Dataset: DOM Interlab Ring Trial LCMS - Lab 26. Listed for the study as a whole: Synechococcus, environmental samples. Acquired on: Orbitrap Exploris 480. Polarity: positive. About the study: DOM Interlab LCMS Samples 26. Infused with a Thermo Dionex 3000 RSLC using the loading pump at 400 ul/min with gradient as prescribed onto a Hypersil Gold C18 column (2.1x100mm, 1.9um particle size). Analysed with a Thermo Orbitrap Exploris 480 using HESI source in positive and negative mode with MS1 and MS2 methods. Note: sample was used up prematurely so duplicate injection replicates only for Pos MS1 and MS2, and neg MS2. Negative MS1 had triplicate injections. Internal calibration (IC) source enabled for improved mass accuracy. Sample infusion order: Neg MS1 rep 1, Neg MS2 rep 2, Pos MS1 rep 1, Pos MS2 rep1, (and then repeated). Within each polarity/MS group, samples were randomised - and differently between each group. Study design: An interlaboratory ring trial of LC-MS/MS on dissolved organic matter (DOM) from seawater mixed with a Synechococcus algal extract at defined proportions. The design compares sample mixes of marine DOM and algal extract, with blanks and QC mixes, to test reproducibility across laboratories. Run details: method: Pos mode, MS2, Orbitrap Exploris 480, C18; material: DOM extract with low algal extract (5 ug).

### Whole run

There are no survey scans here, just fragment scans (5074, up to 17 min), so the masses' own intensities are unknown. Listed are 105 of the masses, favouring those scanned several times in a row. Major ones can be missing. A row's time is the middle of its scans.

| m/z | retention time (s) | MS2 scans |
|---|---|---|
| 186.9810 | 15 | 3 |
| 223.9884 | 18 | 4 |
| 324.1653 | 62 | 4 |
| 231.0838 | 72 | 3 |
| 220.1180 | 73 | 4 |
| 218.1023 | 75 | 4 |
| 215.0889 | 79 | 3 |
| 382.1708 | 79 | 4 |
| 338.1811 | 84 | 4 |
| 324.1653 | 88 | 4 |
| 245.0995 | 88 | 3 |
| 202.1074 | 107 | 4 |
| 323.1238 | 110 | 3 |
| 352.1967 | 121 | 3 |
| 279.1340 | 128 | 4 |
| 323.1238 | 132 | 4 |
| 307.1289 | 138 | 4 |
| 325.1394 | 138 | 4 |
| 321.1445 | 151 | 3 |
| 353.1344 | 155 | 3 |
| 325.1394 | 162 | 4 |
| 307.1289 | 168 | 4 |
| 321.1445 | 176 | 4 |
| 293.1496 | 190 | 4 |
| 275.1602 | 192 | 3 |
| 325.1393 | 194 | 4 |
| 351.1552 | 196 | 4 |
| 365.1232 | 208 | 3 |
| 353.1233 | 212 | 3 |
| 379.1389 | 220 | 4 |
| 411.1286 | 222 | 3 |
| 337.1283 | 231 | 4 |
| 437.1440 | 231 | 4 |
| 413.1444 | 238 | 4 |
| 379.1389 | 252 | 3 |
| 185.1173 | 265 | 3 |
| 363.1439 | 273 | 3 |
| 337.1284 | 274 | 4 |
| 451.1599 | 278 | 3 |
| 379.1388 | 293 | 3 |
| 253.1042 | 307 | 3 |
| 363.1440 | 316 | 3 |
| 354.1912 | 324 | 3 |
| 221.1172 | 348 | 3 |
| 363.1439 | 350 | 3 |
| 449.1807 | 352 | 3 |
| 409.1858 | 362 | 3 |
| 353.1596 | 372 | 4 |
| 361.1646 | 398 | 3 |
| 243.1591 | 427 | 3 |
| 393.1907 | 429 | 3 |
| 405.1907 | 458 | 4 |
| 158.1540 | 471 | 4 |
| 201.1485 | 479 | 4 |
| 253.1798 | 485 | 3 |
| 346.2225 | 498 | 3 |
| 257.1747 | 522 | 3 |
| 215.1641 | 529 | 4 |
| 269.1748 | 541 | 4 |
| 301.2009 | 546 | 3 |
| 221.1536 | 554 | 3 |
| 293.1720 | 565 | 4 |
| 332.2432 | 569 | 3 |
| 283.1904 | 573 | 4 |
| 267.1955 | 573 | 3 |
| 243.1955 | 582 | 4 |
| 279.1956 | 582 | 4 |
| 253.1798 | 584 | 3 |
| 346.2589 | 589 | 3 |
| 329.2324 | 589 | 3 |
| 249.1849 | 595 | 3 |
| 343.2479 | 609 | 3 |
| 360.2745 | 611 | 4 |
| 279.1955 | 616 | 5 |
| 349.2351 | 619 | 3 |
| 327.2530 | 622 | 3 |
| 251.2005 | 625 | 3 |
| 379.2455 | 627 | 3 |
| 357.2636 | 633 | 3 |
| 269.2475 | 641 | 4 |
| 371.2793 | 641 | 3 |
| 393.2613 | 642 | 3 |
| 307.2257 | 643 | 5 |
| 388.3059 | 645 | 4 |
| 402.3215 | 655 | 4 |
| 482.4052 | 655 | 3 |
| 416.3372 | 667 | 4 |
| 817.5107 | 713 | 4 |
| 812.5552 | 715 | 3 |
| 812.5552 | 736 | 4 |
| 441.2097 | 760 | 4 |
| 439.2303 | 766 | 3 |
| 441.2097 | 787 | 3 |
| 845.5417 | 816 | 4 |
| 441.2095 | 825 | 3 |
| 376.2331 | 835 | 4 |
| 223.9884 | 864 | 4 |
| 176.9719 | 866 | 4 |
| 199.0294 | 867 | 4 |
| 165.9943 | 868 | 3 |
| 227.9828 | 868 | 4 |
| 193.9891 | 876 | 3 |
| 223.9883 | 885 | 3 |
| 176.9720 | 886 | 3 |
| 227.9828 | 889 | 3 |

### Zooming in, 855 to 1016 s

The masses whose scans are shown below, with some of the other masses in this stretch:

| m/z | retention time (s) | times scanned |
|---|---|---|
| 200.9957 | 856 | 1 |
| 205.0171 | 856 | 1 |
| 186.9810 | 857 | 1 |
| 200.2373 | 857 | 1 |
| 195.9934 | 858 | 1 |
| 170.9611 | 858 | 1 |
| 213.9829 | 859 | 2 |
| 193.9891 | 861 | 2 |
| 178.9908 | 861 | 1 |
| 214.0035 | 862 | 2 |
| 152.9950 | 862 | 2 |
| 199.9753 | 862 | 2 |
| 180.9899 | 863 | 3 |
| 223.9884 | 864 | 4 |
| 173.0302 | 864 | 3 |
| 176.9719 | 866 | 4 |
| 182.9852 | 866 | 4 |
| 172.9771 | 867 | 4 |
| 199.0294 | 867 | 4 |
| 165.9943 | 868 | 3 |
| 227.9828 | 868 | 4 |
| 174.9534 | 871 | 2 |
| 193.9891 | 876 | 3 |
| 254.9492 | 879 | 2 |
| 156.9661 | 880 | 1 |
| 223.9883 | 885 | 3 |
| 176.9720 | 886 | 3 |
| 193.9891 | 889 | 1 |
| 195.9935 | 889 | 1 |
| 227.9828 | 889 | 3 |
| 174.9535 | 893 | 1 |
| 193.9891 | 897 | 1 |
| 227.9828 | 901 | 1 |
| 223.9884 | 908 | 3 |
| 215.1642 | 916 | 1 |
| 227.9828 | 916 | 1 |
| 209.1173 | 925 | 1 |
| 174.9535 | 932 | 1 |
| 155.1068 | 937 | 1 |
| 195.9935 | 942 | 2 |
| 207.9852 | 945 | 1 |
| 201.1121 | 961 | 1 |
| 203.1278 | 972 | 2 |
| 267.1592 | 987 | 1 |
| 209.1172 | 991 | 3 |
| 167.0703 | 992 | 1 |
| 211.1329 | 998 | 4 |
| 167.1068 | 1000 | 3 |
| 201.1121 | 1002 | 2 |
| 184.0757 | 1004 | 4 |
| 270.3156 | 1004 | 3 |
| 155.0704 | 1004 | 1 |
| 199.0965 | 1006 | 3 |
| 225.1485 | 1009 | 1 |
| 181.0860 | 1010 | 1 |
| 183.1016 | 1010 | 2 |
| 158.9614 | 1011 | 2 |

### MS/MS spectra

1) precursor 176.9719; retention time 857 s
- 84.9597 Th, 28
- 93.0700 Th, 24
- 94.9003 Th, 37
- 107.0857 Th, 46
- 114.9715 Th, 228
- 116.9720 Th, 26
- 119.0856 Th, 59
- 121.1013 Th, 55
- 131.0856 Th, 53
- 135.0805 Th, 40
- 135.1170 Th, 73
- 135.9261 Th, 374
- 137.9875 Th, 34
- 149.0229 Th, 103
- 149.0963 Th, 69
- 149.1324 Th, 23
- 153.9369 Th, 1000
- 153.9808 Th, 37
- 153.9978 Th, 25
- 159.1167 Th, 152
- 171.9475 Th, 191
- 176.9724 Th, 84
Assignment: No confident match or formula.

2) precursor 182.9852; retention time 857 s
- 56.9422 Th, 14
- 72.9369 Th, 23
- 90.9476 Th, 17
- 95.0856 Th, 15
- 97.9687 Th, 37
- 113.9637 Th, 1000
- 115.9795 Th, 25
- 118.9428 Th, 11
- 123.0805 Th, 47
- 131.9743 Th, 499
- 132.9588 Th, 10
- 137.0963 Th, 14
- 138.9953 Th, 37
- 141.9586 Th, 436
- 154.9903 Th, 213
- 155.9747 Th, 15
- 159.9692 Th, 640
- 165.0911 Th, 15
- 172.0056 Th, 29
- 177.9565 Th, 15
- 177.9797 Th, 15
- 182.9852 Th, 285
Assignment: Likely inorganic or metal-containing ion. Confidence 0.80.

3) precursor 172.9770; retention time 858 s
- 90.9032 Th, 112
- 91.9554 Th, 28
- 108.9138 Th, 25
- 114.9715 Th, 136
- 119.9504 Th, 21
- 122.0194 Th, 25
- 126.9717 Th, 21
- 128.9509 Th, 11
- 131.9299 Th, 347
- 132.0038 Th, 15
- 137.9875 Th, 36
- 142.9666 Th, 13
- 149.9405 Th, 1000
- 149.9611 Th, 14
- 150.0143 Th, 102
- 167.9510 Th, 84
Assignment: Likely inorganic or metal-containing ion. Confidence 0.80.

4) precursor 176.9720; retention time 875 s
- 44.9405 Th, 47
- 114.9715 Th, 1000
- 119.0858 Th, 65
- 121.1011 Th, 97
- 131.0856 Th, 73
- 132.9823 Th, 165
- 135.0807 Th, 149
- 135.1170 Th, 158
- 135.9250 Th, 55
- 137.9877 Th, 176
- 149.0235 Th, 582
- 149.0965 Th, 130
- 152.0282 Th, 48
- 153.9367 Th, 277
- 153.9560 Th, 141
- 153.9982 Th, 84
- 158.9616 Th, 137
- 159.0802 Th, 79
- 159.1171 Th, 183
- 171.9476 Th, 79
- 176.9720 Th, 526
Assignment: Likely inorganic or metal-containing ion. This scan alone may not settle the call. Confidence 0.78.

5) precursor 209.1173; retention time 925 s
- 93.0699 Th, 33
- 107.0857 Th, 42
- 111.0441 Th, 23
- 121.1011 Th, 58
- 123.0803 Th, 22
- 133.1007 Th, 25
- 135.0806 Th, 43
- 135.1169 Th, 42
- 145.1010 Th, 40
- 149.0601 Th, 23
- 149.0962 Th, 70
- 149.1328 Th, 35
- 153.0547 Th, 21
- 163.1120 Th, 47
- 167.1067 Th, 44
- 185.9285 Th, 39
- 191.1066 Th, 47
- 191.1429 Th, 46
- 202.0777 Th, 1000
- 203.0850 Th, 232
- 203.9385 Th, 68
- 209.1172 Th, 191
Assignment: Composition C12H17O3+; not identified further. Much of the strong signal is not assigned to this ion.

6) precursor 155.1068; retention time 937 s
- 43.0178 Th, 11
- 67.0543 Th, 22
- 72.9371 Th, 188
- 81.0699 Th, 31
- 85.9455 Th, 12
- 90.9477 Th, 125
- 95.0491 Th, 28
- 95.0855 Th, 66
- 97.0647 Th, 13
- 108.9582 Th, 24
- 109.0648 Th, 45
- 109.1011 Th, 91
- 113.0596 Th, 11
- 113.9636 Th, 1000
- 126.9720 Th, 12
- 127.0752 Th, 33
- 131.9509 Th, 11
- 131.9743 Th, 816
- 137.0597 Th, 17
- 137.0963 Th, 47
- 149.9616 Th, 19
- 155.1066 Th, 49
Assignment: Likely formula C9H14O2 ([M+H]+, ion C9H15O2+). Much of the strong signal is not assigned to this ion.

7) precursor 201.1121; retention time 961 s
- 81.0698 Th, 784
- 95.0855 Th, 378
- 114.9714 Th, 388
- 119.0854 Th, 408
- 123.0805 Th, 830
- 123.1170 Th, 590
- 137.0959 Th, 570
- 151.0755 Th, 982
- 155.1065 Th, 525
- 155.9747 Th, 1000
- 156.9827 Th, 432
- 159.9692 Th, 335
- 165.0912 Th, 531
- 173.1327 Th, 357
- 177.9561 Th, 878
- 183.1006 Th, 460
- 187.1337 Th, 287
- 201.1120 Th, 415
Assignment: Likely formula C10H16O4 ([M+H]+, ion C10H17O4+). Confidence 0.86.
Peaks:
- 81.0698 C6H9+ (C4H8O4 lost)
- 95.0855 C7H11+ (C3H6O4 lost)
- 119.0854 C9H11+
- 123.1170 C9H15+ (CH2O4 lost)
- 137.0959 C9H13O+ (CH2O2 + H2O lost)
- 151.0755 C9H11O2+
- 155.1065 C9H15O2+ (CH2O2 lost)
- 165.0912 C10H13O2+ (2 H2O lost)
- 183.1006 C10H15O3+ (H2O lost)
- 201.1120 precursor

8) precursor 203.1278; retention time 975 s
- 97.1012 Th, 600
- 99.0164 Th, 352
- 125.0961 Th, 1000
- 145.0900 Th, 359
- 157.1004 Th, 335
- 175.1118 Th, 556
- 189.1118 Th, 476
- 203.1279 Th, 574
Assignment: Best ion formula, uncertain: C10H19O4+. Confidence 0.75.
Peaks:
- 97.1012 C7H13+ (C3H6O4 lost)
- 125.0961 C8H13O+ (C2H6O3 lost)
- 189.1118 C9H17O4+ (CH2 lost)
- 203.1279 precursor

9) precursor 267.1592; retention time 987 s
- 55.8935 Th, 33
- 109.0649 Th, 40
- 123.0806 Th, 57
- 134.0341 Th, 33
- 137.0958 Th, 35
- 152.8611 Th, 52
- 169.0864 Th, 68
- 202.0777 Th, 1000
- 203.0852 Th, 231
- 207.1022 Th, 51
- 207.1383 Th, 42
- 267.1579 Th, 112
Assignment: Best ion formula, uncertain: C15H23O4+. This spectrum alone may not be enough to confirm it. Much of the strong signal is not assigned to this ion.

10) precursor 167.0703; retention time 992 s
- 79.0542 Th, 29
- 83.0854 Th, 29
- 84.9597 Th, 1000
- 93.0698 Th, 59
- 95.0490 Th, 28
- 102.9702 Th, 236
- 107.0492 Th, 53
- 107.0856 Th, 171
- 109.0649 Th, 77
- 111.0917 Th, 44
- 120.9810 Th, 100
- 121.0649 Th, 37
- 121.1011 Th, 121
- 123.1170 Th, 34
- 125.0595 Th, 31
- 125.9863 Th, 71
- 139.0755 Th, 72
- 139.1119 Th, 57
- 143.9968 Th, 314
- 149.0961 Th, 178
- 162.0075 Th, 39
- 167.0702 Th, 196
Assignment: Likely formula C9H10O3 ([M+H]+, ion C9H11O3+). Much of the strong signal is not assigned to this ion.

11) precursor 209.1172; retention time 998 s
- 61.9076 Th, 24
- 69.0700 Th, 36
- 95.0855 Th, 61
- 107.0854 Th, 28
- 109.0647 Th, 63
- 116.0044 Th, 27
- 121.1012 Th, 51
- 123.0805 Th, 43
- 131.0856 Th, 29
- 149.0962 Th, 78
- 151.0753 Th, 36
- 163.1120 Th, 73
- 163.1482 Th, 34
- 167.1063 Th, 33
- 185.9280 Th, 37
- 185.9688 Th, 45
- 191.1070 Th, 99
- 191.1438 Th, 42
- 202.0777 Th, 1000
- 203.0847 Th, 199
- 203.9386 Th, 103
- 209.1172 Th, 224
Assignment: Composition C12H17O3+; not identified further. Much of the strong signal is not assigned to this ion.

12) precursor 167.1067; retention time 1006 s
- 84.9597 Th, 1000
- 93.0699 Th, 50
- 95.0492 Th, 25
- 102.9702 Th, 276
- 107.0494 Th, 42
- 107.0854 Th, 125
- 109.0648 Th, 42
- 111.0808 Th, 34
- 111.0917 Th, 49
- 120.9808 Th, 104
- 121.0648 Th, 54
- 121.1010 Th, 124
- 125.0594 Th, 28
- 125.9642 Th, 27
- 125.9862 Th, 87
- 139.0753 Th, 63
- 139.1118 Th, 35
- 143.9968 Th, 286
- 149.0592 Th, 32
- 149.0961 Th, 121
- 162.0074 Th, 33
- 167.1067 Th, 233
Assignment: Best ion formula, uncertain: C10H15O2+. Much of the strong signal is not assigned to this ion.

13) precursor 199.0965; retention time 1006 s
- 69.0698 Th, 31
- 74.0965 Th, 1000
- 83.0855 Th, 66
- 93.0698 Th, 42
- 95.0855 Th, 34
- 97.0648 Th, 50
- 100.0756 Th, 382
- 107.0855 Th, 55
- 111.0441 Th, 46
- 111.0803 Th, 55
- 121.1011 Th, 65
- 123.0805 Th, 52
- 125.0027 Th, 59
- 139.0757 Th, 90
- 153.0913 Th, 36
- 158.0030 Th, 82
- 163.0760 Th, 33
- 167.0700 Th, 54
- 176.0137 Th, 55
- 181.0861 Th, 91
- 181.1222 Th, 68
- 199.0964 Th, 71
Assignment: Likely formula C10H14O4 ([M+H]+, ion C10H15O4+). Much of the strong signal is not assigned to this ion.

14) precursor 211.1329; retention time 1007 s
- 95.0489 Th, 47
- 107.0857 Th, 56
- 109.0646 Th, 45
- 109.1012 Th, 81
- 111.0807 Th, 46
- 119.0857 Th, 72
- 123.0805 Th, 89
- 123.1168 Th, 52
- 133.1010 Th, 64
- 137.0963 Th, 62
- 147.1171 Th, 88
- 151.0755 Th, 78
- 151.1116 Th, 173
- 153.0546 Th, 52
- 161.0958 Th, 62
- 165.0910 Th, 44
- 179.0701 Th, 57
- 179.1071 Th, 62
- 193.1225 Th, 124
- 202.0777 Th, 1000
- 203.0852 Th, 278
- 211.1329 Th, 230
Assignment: Likely formula C12H18O3 ([M+H]+, ion C12H19O3+). Much of the strong signal is not assigned to this ion.

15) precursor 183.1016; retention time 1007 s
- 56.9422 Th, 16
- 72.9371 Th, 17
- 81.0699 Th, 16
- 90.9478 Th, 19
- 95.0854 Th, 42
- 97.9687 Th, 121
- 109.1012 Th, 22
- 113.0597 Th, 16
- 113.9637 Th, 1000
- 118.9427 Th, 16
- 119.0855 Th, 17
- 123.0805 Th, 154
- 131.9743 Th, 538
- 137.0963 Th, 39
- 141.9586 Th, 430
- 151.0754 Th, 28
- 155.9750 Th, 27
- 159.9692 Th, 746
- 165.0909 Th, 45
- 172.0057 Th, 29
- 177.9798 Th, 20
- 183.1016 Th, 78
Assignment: Likely inorganic or metal-containing ion. This scan alone may not settle the call. Confidence 0.78.

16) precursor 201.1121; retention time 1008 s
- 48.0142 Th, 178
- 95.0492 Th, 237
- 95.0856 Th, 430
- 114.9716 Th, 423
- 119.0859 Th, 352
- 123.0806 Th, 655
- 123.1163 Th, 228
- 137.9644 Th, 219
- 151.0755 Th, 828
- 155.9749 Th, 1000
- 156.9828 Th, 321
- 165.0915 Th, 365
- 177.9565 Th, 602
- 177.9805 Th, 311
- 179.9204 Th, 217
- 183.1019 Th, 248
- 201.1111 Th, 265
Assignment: Likely formula C10H16O4 ([M+H]+, ion C10H17O4+). Confidence 0.85.
Peaks:
- 95.0492 C6H7O+ (C4H10O3 lost)
- 95.0856 C7H11+ (C3H6O4 lost)
- 119.0859 C9H11+
- 123.1163 C9H15+ (CH2O4 lost)
- 151.0755 C9H11O2+
- 165.0915 C10H13O2+ (2 H2O lost)
- 183.1019 C10H15O3+ (H2O lost)
- 201.1111 precursor

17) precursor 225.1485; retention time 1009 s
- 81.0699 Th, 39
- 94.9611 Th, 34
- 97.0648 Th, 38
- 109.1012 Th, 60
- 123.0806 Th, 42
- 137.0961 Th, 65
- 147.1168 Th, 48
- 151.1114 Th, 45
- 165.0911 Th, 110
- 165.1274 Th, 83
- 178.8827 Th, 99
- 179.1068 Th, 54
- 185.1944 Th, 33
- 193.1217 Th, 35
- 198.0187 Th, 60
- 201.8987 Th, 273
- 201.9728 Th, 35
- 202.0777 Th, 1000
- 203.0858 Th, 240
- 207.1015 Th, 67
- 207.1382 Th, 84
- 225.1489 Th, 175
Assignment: Likely formula C13H20O3 ([M+H]+, ion C13H21O3+). Much of the strong signal is not assigned to this ion.

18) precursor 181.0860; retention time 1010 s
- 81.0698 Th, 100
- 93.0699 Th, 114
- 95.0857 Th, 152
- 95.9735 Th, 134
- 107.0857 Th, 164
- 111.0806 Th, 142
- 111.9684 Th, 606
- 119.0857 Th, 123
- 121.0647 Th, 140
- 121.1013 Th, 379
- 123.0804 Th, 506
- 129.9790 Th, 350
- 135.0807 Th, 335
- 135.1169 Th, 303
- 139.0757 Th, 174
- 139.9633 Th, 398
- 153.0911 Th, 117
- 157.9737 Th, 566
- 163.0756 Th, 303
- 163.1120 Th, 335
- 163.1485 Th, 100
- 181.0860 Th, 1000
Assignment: Composition C10H13O3+; not identified further.

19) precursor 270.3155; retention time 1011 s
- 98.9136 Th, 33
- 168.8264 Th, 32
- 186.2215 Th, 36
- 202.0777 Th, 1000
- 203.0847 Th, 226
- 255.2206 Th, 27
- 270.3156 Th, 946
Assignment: Best ion formula, uncertain: C18H40N+. This scan alone may not settle the call. Much of the strong signal is not assigned to this ion.

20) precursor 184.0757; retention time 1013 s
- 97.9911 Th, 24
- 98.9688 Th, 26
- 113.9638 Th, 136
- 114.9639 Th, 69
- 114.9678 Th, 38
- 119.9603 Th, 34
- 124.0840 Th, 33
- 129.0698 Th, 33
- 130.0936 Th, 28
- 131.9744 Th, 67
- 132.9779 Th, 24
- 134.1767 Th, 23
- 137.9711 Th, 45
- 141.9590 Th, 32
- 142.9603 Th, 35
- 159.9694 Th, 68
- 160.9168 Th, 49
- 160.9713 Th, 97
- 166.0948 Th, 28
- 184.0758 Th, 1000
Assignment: Likely inorganic or metal-containing ion. Confidence 0.80.

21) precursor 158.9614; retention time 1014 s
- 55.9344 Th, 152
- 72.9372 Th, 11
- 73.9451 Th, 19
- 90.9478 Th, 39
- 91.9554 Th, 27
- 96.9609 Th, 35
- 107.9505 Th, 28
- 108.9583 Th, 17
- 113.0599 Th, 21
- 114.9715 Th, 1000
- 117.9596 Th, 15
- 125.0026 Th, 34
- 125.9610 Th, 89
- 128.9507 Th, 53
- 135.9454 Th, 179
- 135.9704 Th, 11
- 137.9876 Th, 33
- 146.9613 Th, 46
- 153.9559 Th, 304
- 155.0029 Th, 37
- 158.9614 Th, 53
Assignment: Likely salt cluster ion. Confidence 0.80.

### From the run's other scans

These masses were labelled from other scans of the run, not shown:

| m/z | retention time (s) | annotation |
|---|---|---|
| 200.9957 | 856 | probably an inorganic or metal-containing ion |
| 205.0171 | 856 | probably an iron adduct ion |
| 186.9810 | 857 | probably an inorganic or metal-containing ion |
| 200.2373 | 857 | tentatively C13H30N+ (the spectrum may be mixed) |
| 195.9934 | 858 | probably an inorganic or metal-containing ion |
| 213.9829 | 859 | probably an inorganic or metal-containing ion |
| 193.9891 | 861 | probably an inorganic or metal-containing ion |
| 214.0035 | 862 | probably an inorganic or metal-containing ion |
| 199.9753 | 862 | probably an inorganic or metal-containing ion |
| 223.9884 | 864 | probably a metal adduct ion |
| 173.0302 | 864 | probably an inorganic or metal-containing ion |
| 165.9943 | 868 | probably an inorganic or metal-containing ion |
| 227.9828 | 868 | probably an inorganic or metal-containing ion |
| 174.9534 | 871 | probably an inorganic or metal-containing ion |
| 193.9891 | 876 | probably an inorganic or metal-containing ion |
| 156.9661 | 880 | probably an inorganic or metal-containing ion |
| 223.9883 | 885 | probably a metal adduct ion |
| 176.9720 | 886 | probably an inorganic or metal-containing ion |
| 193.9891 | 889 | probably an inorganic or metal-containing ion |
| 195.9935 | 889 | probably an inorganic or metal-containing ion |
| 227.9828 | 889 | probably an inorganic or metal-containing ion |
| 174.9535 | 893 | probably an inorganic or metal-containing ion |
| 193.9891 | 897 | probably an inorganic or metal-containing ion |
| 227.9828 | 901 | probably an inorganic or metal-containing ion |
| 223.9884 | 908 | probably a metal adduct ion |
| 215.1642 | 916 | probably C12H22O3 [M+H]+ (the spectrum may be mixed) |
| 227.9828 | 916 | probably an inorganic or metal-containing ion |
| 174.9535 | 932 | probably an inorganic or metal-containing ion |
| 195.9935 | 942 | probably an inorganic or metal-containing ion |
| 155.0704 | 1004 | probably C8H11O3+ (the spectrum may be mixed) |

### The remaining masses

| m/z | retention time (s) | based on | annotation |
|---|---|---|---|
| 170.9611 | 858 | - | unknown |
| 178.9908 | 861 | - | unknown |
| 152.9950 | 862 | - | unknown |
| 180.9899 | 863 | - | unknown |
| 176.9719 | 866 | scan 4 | probably an inorganic or metal-containing ion |
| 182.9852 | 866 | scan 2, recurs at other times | probably an inorganic or metal-containing ion (perhaps background, or a peak's tail) |
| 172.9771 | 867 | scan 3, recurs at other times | probably an inorganic or metal-containing ion (perhaps background, or a peak's tail) |
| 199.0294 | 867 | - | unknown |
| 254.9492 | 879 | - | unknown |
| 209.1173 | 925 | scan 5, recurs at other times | probably C12H17O3+ (the spectrum may be mixed) (perhaps background, or a peak's tail) |
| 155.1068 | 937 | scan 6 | probably C9H14O2 [M+H]+ (the spectrum may be mixed) |
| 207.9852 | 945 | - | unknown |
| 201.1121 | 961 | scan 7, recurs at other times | probably C10H16O4 [M+H]+ (perhaps background, or a peak's tail) |
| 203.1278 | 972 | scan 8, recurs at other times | tentatively C10H19O4+ (perhaps background, or a peak's tail) |
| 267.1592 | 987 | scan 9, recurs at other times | tentatively C15H23O4+ (the spectrum may be mixed) (perhaps background, or a peak's tail) |
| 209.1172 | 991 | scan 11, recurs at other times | probably C12H17O3+ (the spectrum may be mixed) (perhaps background, or a peak's tail) |
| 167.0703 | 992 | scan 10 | probably C9H10O3 [M+H]+ (the spectrum may be mixed) |
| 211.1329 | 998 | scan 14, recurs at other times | probably C12H18O3 [M+H]+ (the spectrum may be mixed) (perhaps background, or a peak's tail) |
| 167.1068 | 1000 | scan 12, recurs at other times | tentatively C10H15O2+ (the spectrum may be mixed) (perhaps background, or a peak's tail) |
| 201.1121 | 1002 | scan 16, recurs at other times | probably C10H16O4 [M+H]+ (perhaps background, or a peak's tail) |
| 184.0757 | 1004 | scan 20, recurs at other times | probably an inorganic or metal-containing ion (perhaps background, or a peak's tail) |
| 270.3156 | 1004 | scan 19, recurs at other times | tentatively C18H40N+ (the spectrum may be mixed) (perhaps background, or a peak's tail) |
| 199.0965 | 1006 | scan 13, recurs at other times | probably C10H14O4 [M+H]+ (the spectrum may be mixed) (perhaps background, or a peak's tail) |
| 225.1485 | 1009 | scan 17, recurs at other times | probably C13H20O3 [M+H]+ (the spectrum may be mixed) (perhaps background, or a peak's tail) |
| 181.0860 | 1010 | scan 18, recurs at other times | probably C10H13O3+ (perhaps background, or a peak's tail) |
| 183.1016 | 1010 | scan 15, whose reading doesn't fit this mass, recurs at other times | unknown (perhaps background, or a peak's tail) |
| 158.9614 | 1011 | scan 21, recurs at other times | probably a salt cluster ion (perhaps background, or a peak's tail) |